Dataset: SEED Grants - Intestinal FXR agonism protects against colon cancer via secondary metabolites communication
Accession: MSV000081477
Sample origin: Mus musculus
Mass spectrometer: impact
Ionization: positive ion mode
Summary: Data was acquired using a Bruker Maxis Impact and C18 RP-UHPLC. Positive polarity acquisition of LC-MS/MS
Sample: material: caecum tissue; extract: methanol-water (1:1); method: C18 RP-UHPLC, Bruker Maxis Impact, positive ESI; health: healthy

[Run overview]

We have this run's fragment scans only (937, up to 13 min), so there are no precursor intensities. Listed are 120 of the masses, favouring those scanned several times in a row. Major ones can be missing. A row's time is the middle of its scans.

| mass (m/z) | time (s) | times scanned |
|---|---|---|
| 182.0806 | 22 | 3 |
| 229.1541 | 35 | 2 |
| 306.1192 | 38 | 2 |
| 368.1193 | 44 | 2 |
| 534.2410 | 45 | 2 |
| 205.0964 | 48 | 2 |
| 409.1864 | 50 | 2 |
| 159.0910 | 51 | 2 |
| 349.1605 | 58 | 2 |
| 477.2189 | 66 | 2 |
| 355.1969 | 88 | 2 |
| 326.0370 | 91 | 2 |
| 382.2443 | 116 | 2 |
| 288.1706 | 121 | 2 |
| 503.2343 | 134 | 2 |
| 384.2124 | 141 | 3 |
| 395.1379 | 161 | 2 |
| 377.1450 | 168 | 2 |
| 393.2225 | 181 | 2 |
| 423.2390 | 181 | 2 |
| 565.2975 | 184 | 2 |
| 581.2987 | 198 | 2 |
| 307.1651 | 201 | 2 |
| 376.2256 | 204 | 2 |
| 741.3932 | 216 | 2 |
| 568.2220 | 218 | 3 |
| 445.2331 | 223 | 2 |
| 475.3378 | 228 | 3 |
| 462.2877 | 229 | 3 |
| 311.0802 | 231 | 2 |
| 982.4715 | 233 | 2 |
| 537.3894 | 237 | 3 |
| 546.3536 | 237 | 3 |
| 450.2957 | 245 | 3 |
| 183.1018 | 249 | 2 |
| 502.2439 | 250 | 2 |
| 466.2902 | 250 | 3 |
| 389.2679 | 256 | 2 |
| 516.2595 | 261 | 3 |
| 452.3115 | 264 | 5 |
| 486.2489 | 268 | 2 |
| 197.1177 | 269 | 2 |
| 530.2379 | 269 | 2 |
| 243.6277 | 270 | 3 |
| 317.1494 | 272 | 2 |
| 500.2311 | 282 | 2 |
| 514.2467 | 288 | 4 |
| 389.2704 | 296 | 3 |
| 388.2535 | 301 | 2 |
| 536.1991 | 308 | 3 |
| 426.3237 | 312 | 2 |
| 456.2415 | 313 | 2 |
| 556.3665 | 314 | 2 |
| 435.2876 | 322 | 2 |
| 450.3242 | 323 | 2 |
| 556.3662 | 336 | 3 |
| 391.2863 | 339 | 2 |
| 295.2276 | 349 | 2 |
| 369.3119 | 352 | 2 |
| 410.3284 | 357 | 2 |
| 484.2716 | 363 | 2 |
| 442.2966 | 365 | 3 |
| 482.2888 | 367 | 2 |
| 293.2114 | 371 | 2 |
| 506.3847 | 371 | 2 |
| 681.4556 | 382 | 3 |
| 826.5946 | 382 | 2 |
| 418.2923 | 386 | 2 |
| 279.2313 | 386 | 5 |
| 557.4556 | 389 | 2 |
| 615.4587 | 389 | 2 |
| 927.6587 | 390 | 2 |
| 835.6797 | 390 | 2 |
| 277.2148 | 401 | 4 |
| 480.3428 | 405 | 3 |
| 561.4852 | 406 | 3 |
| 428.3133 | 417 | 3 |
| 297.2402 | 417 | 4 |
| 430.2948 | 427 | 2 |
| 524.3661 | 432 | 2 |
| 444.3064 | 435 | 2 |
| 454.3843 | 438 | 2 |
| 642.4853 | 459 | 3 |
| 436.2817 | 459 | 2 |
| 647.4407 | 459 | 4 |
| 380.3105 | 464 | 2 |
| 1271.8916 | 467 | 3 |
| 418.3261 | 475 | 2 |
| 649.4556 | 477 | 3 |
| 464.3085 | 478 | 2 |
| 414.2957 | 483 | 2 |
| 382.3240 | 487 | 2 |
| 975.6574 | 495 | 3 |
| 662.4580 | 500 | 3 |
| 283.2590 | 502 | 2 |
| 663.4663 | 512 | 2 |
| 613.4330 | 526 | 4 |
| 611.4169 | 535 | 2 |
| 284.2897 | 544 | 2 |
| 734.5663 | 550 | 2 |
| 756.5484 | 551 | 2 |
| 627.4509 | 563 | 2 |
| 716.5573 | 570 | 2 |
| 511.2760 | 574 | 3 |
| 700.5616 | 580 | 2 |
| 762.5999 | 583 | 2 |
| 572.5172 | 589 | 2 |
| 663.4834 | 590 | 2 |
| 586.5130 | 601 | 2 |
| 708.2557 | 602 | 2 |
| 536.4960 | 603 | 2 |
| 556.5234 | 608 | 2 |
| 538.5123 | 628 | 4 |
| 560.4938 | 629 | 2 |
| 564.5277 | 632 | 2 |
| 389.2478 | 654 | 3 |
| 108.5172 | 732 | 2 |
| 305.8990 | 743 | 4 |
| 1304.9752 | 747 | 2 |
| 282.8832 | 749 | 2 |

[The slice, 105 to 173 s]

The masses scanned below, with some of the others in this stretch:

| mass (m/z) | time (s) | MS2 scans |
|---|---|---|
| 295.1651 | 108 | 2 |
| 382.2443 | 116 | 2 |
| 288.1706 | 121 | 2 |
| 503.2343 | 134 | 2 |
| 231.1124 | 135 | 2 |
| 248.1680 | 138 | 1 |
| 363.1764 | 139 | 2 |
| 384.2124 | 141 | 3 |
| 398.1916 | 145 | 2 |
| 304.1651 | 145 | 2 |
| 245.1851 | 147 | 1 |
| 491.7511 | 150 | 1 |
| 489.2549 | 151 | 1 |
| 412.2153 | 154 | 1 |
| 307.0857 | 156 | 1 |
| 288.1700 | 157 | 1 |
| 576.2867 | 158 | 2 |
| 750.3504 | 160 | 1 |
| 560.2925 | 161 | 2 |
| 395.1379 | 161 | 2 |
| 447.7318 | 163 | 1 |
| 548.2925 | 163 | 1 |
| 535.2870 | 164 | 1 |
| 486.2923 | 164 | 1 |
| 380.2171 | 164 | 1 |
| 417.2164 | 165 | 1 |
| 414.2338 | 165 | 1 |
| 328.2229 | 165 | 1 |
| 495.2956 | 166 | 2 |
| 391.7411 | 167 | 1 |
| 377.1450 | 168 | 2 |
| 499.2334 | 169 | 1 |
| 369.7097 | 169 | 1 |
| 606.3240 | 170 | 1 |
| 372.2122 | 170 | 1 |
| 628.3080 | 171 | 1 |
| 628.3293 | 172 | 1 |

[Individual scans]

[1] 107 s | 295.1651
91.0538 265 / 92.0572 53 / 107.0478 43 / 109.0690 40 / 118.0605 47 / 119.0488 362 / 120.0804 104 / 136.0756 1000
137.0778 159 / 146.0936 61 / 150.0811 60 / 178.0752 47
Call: Likely H-Tyr-Leu-OH, CC(C)CC(NC(=O)C(N)Cc1ccc(O)cc1)C(=O)O or a close isomer (C15H22N2O4, [M+H]+). Likely class: Carboxylic acids and derivatives.
Ranked candidates for C15H22N2O4 [M+H]+:
- H-Tyr-Leu-OH, CC(C)CC(NC(=O)C(N)Cc1ccc(O)cc1)C(=O)O: 0.38
- H-Tyr-Ile-OH, CCC(C)C(NC(=O)C(N)Cc1ccc(O)cc1)C(=O)O: 0.09
- none of these: 0.53

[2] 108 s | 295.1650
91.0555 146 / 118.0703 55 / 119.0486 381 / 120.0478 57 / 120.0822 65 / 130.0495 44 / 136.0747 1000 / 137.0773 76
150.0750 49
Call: H-Tyr-Leu-OH, CC(C)CC(NC(=O)C(N)Cc1ccc(O)cc1)C(=O)O or a close isomer (C15H22N2O4, [M+H]+). Likely class: Carboxylic acids and derivatives.
Ranked candidates for C15H22N2O4 [M+H]+:
- H-Tyr-Leu-OH, CC(C)CC(NC(=O)C(N)Cc1ccc(O)cc1)C(=O)O: 0.38
- H-Tyr-Ile-OH, CCC(C)C(NC(=O)C(N)Cc1ccc(O)cc1)C(=O)O: 0.09
- none of these: 0.53

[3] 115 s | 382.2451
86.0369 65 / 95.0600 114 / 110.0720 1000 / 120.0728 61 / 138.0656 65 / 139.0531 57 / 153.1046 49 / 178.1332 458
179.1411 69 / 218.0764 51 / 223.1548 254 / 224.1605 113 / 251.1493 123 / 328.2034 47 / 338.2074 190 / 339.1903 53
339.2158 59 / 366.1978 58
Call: Tentative composition C18H32N5O4+.
Ranked candidates for C18H31N5O4 [M+H]+:
- CC(C)CC(NC(=O)C(CC(C)C)NC(=O)C(N)Cc1cnc[nH]1)C(=O)O: 0.16
- CCC(C)C(NC(=O)C(NC(=O)C(N)Cc1cnc[nH]1)C(C)CC)C(=O)O: 0.15
- CCC(C)C(NC(=O)C(N)Cc1cnc[nH]1)C(=O)NC(CC(C)C)C(=O)O: 0.11
- CCC(C)C(NC(=O)C(Cc1cnc[nH]1)NC(=O)C(N)CC(C)C)C(=O)O: 0.07
- CC(C)CC(N)C(=O)NC(Cc1cnc[nH]1)C(=O)NC(CC(C)C)C(=O)O: 0.07
- none of these: 0.44

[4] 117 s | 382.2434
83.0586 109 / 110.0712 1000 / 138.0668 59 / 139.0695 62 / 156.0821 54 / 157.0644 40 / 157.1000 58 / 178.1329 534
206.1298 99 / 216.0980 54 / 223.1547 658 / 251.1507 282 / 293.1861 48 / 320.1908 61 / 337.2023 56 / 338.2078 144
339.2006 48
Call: Ion C18H32N5O4+, likely [M+H]+ of C18H31N5O4; structure open. A better scan would help confirm this.
Ranked candidates for C18H31N5O4 [M+H]+:
- CCC(C)C(NC(=O)C(NC(=O)C(N)Cc1cnc[nH]1)C(C)CC)C(=O)O: 0.05
- CC(C)CC(NC(=O)C(CC(C)C)NC(=O)C(N)Cc1cnc[nH]1)C(=O)O: 0.04
- CCC(C)C(NC(=O)C(N)Cc1cnc[nH]1)C(=O)NC(CC(C)C)C(=O)O: 0.04
- CCC(C)C(NC(=O)C(CC(C)C)NC(=O)C(N)Cc1cnc[nH]1)C(=O)O: 0.03
- none of these: 0.84

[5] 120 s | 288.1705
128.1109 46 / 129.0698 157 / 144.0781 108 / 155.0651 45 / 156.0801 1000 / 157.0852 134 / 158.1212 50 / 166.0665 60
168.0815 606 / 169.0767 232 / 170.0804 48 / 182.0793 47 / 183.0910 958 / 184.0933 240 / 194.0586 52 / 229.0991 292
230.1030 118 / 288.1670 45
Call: Tentative composition C16H22N3O2+.

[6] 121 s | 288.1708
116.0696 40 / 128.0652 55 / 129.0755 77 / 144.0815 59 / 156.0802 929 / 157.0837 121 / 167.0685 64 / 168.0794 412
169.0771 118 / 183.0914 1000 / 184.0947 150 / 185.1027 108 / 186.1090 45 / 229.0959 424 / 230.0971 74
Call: Losses from the precursor: C3H9N to 229.0959. Tentative composition C16H22N3O2+.

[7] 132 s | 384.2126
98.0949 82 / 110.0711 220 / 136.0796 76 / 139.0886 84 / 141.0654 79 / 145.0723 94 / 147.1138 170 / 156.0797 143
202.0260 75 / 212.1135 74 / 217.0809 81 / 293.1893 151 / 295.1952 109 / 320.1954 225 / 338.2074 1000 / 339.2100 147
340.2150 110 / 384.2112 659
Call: Losses from the precursor: CH2O2 to 338.2074, CH2O2 + H2O to 320.1954. Ion C18H30N3O6+, likely [M+H]+ of C18H29N3O6; structure open. Likely class: Carboxylic acids and derivatives. A better scan would help confirm this.

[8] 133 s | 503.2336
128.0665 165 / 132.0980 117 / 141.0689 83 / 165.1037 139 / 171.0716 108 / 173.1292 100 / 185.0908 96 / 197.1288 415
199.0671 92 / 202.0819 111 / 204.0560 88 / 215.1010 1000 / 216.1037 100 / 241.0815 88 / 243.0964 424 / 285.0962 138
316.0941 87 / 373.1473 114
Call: Ion C21H35N4O10+, likely [M+H]+ of C21H34N4O10; structure open. A better scan would help confirm this.

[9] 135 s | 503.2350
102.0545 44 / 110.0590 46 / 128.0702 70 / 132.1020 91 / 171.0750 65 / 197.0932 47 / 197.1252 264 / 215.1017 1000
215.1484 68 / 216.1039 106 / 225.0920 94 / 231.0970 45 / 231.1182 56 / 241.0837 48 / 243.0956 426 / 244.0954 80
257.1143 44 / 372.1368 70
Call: Ion C21H35N4O10+, likely [M+H]+ of C21H34N4O10; structure open. A better scan would help confirm this.

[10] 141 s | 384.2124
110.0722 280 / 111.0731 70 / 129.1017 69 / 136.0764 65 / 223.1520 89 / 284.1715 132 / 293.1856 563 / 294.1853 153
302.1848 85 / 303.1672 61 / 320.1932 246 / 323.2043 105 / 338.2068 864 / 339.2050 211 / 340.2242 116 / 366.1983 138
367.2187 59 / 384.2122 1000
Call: Losses from the precursor: H2O to 366.1983, CO2 to 340.2242, CH2O2 to 338.2068, CH2O2 + H2O to 320.1932. Ion C18H30N3O6+, likely [M+H]+ of C18H29N3O6; structure open. Likely class: Carboxylic acids and derivatives.

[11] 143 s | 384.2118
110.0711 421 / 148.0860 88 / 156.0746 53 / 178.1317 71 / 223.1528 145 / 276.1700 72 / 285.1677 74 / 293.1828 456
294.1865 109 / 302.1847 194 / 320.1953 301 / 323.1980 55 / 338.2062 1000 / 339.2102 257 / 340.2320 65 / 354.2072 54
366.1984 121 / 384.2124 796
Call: Ion C18H30N3O6+, likely [M+H]+ of C18H29N3O6; structure open. Likely class: Carboxylic acids and derivatives.

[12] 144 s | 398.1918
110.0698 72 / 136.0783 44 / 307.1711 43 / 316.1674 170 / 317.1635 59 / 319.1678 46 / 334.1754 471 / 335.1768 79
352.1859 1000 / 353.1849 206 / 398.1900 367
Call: Losses from the precursor: CH2O2 to 352.1859, CH2O2 + H2O to 334.1754. Tentative composition C18H28N3O7+.

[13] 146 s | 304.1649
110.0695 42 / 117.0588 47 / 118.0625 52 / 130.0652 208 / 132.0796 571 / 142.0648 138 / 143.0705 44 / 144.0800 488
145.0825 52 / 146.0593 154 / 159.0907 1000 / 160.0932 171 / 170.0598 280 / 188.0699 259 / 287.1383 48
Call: [M+H]+ of C16H21N3O3; a weak lead is tryptophylvaline, CC(C)C(NC(=O)C(N)Cc1c[nH]c2ccccc12)C(=O)O or something close to it. Likely class: Carboxylic acids and derivatives.

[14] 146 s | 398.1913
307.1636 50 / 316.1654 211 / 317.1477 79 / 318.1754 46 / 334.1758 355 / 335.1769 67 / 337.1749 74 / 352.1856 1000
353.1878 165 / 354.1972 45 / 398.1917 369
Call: Losses from the precursor: CH2O2 to 352.1856, CH2O2 + H2O to 334.1758. Tentative composition C18H28N3O7+.

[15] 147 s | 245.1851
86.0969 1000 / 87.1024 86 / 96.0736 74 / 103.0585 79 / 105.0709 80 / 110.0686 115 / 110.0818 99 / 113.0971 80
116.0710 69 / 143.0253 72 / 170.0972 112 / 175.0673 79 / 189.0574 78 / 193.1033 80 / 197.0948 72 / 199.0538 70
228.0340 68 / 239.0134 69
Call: Tentative composition C12H25N2O3+. Likely class: Carboxylic acids and derivatives.

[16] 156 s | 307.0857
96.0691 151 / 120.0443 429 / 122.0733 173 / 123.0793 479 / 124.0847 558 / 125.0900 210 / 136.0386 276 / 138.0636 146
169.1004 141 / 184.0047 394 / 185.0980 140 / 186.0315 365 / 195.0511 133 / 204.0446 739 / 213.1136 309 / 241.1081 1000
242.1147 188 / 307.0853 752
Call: Ion C13H15N4O3S+, likely [M+H]+ of C13H14N4O3S; structure open.
Ranked candidates for C13H14N4O3S [M+H]+:
- formylsulfamethin, Cc1cc(NS(=O)(=O)c2ccc(NC=O)cc2)nc(C)n1: 0.19
- Cc1cc(C)nc(NS(=O)(=O)c2ccc(NC=O)cc2)n1: 0.12
- C=Nc1ccc(S(=O)(=O)Nc2nc(C)cc(C)n2)cc1O (in silico): 0.11
- 4-[(4,6-dimethylpyrimidin-2-yl)sulfamoyl]benzamide, Cc1cc(C)nc(NS(=O)(=O)c2ccc(C(N)=O)cc2)n1: 0.05
- none of these: 0.53

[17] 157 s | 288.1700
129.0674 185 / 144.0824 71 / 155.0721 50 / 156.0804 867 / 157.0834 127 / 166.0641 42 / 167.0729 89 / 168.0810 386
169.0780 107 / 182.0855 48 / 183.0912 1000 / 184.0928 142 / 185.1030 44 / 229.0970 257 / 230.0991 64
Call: Losses from the precursor: C3H9N to 229.0970. Tentative composition C16H22N3O2+.

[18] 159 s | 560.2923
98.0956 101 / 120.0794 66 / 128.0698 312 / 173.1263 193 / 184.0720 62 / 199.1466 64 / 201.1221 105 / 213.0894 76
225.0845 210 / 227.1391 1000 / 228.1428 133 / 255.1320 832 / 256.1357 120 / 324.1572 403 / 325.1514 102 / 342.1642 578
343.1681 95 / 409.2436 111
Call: Ion C24H42N5O10+, likely [M+H]+ of C24H41N5O10; structure open.

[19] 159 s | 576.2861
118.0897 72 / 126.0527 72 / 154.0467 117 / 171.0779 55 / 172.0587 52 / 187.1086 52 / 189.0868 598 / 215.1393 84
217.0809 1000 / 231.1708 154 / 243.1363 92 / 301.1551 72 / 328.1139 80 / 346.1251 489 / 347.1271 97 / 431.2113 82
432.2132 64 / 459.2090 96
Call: Ion C24H42N5O11+, likely [M+H]+ of C24H41N5O11; structure open.

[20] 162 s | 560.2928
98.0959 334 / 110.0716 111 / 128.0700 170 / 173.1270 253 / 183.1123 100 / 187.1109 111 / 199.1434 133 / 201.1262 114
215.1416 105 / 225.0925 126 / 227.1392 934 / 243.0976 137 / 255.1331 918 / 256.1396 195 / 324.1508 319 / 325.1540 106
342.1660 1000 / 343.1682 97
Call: Ion C24H42N5O10+, likely [M+H]+ of C24H41N5O10; structure open.

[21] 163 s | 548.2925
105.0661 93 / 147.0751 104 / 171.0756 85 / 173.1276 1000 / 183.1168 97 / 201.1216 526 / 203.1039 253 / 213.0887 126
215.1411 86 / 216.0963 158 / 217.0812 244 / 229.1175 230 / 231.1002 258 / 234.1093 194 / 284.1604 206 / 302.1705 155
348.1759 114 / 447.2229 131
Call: Ion C23H42N5O10+, likely [M+H]+ of C23H41N5O10; structure open. A better scan would help confirm this.

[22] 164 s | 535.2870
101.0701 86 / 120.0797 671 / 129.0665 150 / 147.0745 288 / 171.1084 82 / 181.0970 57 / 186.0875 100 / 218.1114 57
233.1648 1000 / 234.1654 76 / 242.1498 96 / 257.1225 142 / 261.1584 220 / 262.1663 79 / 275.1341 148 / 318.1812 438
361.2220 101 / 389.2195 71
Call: Ion C25H39N6O7+, likely [M+H]+ of C25H38N6O7; structure open. Likely class: Polypeptides.

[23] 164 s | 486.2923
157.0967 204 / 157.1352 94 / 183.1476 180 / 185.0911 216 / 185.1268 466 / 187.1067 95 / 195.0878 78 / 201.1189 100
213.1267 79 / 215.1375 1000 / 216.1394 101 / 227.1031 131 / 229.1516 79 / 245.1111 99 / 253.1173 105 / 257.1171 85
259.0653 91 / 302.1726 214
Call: Ion C22H40N5O7+, likely [M+H]+ of C22H39N5O7; structure open. Likely class: Polypeptides. A better scan would help confirm this.
Ranked candidates for C22H39N5O7 [M+H]+:
- CC(C)CC(N)C(=O)NC(C)C(=O)NC(CO)C(=O)N1CCCC1C(=O)NC(C(=O)O)C(C)C (in silico): 0.08
- CC(C)CC(NC(=O)C(C)N)C(=O)NC(CO)C(=O)N1CCCC1C(=O)NC(C(=O)O)C(C)C (in silico): 0.03
- none of these: 0.89

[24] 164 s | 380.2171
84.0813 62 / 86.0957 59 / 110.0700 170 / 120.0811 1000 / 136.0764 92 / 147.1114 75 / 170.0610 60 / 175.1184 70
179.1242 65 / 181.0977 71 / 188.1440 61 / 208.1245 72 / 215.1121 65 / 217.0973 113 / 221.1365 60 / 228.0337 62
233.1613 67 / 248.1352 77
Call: Tentative composition C19H30N3O5+. A better scan would help confirm this.
Ranked candidates for C19H29N3O5 [M+H]+:
- Phe-Thr-Ile, CCC(C)C(NC(=O)C(NC(=O)C(N)Cc1ccccc1)C(C)O)C(=O)O: 0.13
- Phe-Thr-Leu, CC(C)CC(NC(=O)C(NC(=O)C(N)Cc1ccccc1)C(C)O)C(=O)O: 0.06
- Leu-Phe-Thr, CC(C)CC(N)C(=O)NC(Cc1ccccc1)C(=O)NC(C(=O)O)C(C)O: 0.06
- Phe-Ile-Thr, CCC(C)C(NC(=O)C(N)Cc1ccccc1)C(=O)NC(C(=O)O)C(C)O: 0.05
- Leu-Thr-Phe, CC(C)CC(N)C(=O)NC(C(=O)NC(Cc1ccccc1)C(=O)O)C(C)O: 0.04
- none of these: 0.66

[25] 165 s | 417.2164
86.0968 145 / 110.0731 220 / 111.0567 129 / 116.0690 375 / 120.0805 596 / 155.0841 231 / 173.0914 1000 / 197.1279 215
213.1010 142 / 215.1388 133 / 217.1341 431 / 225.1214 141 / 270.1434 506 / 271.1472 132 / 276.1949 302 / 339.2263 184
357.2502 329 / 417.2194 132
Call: Tentative composition C21H29N4O5+.
Ranked candidates for C21H28N4O5 [M+H]+:
- NC(Cc1ccccc1)C(=O)N1CCCC1C(=O)NCC(=O)N1CCCC1C(=O)O: 0.28
- O=C(O)CNC(=O)C1CCCN1C(=O)C(Cc1ccccc1)NC(=O)C1CCCN1: 0.08
- O=C(NC(Cc1ccccc1)C(=O)NCC(=O)N1CCCC1C(=O)O)C1CCCN1 (in silico): 0.05
- none of these: 0.59

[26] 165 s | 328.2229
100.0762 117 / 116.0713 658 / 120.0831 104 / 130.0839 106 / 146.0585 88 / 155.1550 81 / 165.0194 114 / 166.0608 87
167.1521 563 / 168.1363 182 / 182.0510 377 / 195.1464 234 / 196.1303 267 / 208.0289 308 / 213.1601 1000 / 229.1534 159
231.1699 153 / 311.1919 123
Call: Tentative composition C16H30N3O4+.
Ranked candidates for C16H29N3O4 [M+H]+:
- CCCCNC(=O)N(CCCC)CC(=O)N1CCCC1C(=O)O: 0.08
- Ile-Val-Pro, CCC(C)C(N)C(=O)NC(C(=O)N1CCCC1C(=O)O)C(C)C: 0.07
- Val-Leu-Pro, CC(C)CC(NC(=O)C(N)C(C)C)C(=O)N1CCCC1C(=O)O: 0.06
- Leu-Val-Pro, CC(C)CC(N)C(=O)NC(C(=O)N1CCCC1C(=O)O)C(C)C: 0.04
- none of these: 0.75

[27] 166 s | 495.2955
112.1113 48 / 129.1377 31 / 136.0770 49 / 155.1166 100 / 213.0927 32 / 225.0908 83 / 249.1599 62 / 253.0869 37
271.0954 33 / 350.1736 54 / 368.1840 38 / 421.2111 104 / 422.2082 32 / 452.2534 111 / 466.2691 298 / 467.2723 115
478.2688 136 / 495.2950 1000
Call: Ion C28H39N4O4+, likely [M+H]+ of C28H38N4O4; structure open.
Ranked candidates for C28H38N4O4 [M+H]+:
- O=C1CC2NCCCNCCCCN(CCCN1)C(=O)CCc1ccc(O)c(c1)Oc1ccc2cc1 (in silico): 0.14
- O=C1CC2NCCCNCCCCN(CCCN1)C(=O)C(Cc1ccc(O)cc1)c1cc2ccc1O (in silico): 0.03
- none of these: 0.83

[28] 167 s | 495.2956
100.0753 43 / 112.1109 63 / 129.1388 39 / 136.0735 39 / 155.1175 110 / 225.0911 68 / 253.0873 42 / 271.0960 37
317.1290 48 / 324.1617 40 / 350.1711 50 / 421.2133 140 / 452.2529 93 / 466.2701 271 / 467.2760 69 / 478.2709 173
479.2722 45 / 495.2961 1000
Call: Losses from the precursor: NH3 to 478.2709. Ion C28H39N4O4+, likely [M+H]+ of C28H38N4O4; structure open. Likely class: Macrolactams.
Ranked candidates for C28H38N4O4 [M+H]+:
- O=C1CC2NCCCNCCCCN(CCCN1)C(=O)CCc1ccc(O)c(c1)Oc1ccc2cc1 (in silico): 0.17
- none of these: 0.83

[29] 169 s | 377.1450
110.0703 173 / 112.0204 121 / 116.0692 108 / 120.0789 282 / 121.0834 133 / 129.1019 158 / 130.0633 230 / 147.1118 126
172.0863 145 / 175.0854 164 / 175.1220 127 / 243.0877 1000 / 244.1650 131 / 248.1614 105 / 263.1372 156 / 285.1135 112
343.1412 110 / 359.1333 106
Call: Losses from the precursor: H2O to 359.1333. [M+H]+ of C17H20N4O6; best candidate, uncertain: Riboflavin, Cc1cc2nc3c(=O)[nH]c(=O)nc-3n(CC(O)C(O)C(O)CO)c2cc1C. Likely class: Pteridines and derivatives.
Ranked candidates for C17H20N4O6 [M+H]+:
- Riboflavin, Cc1cc2nc3c(=O)[nH]c(=O)nc-3n(CC(O)C(O)C(O)CO)c2cc1C: 0.58
- Cc1ccc2c(nc3c(=O)[nH]c(=O)nc-3n2CC(O)C(O)C(O)CO)c1C: 0.12
- none of these: 0.30

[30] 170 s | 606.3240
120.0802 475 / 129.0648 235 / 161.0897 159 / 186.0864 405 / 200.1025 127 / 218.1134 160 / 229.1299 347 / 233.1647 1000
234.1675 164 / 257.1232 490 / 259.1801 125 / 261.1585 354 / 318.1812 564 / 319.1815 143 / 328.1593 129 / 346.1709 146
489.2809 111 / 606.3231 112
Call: Ion C28H44N7O8+, likely [M+H]+ of C28H43N7O8; structure open. Likely class: Polypeptides.

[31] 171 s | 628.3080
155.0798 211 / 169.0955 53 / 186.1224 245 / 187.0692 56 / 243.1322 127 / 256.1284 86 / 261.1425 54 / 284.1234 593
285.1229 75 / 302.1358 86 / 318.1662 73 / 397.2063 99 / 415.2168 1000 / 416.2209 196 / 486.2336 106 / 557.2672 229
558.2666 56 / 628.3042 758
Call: Elutes with scan 30, and together they fit one molecule, C28H43N7O8, as [M+H]+ there and [M+Na]+ here. The ion is then C28H43N7NaO8+.

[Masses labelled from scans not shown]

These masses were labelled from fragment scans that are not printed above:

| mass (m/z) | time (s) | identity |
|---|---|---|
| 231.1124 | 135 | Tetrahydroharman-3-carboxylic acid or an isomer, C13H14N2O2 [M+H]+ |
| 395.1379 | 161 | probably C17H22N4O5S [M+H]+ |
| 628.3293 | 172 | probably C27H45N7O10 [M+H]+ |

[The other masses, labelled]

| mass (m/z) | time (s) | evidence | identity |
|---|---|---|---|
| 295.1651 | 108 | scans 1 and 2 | likely H-Tyr-Leu-OH or an isomer, C15H22N2O4 [M+H]+ |
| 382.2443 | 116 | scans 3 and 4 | probably C18H31N5O4 [M+H]+ |
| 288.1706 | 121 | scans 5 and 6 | tentatively C16H22N3O2+ |
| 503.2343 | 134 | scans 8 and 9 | probably C21H34N4O10 [M+H]+ |
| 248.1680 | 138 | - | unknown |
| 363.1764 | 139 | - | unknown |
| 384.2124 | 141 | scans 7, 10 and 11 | probably C18H29N3O6 [M+H]+ |
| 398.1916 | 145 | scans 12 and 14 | tentatively C18H28N3O7+ |
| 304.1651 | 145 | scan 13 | tentatively tryptophylvaline or an isomer, C16H21N3O3 [M+H]+ |
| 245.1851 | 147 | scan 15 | tentatively C12H25N2O3+ |
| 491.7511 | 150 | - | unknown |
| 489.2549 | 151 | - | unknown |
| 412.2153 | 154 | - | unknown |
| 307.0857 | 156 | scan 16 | probably C13H14N4O3S [M+H]+ |
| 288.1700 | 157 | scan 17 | tentatively C16H22N3O2+ |
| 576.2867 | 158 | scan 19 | probably C24H41N5O11 [M+H]+ |
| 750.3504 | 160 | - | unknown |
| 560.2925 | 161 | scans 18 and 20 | probably C24H41N5O10 [M+H]+ |
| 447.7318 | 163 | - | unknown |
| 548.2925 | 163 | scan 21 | probably C23H41N5O10 [M+H]+ |
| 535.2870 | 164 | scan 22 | probably C25H38N6O7 [M+H]+ |
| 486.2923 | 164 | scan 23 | probably C22H39N5O7 [M+H]+ |
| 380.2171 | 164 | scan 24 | tentatively C19H30N3O5+ |
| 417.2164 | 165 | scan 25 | tentatively C21H29N4O5+ |
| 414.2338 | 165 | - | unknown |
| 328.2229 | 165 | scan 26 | tentatively C16H30N3O4+ |
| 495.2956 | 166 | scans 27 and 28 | probably C28H38N4O4 [M+H]+ |
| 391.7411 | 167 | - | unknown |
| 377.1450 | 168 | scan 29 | tentatively Riboflavin, C17H20N4O6 [M+H]+ |
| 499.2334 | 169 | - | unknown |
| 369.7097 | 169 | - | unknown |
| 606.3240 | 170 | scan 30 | probably C28H43N7O8 [M+H]+ |
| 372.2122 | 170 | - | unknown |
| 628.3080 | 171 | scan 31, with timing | probably [M+Na]+ of the molecule that gives 606.3240 (C28H43N7O8) |

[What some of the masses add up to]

- At 170 s, 2 masses probably come from one molecule, C28H43N7O8: 606.3240 [M+H]+ and 628.3080 [M+Na]+.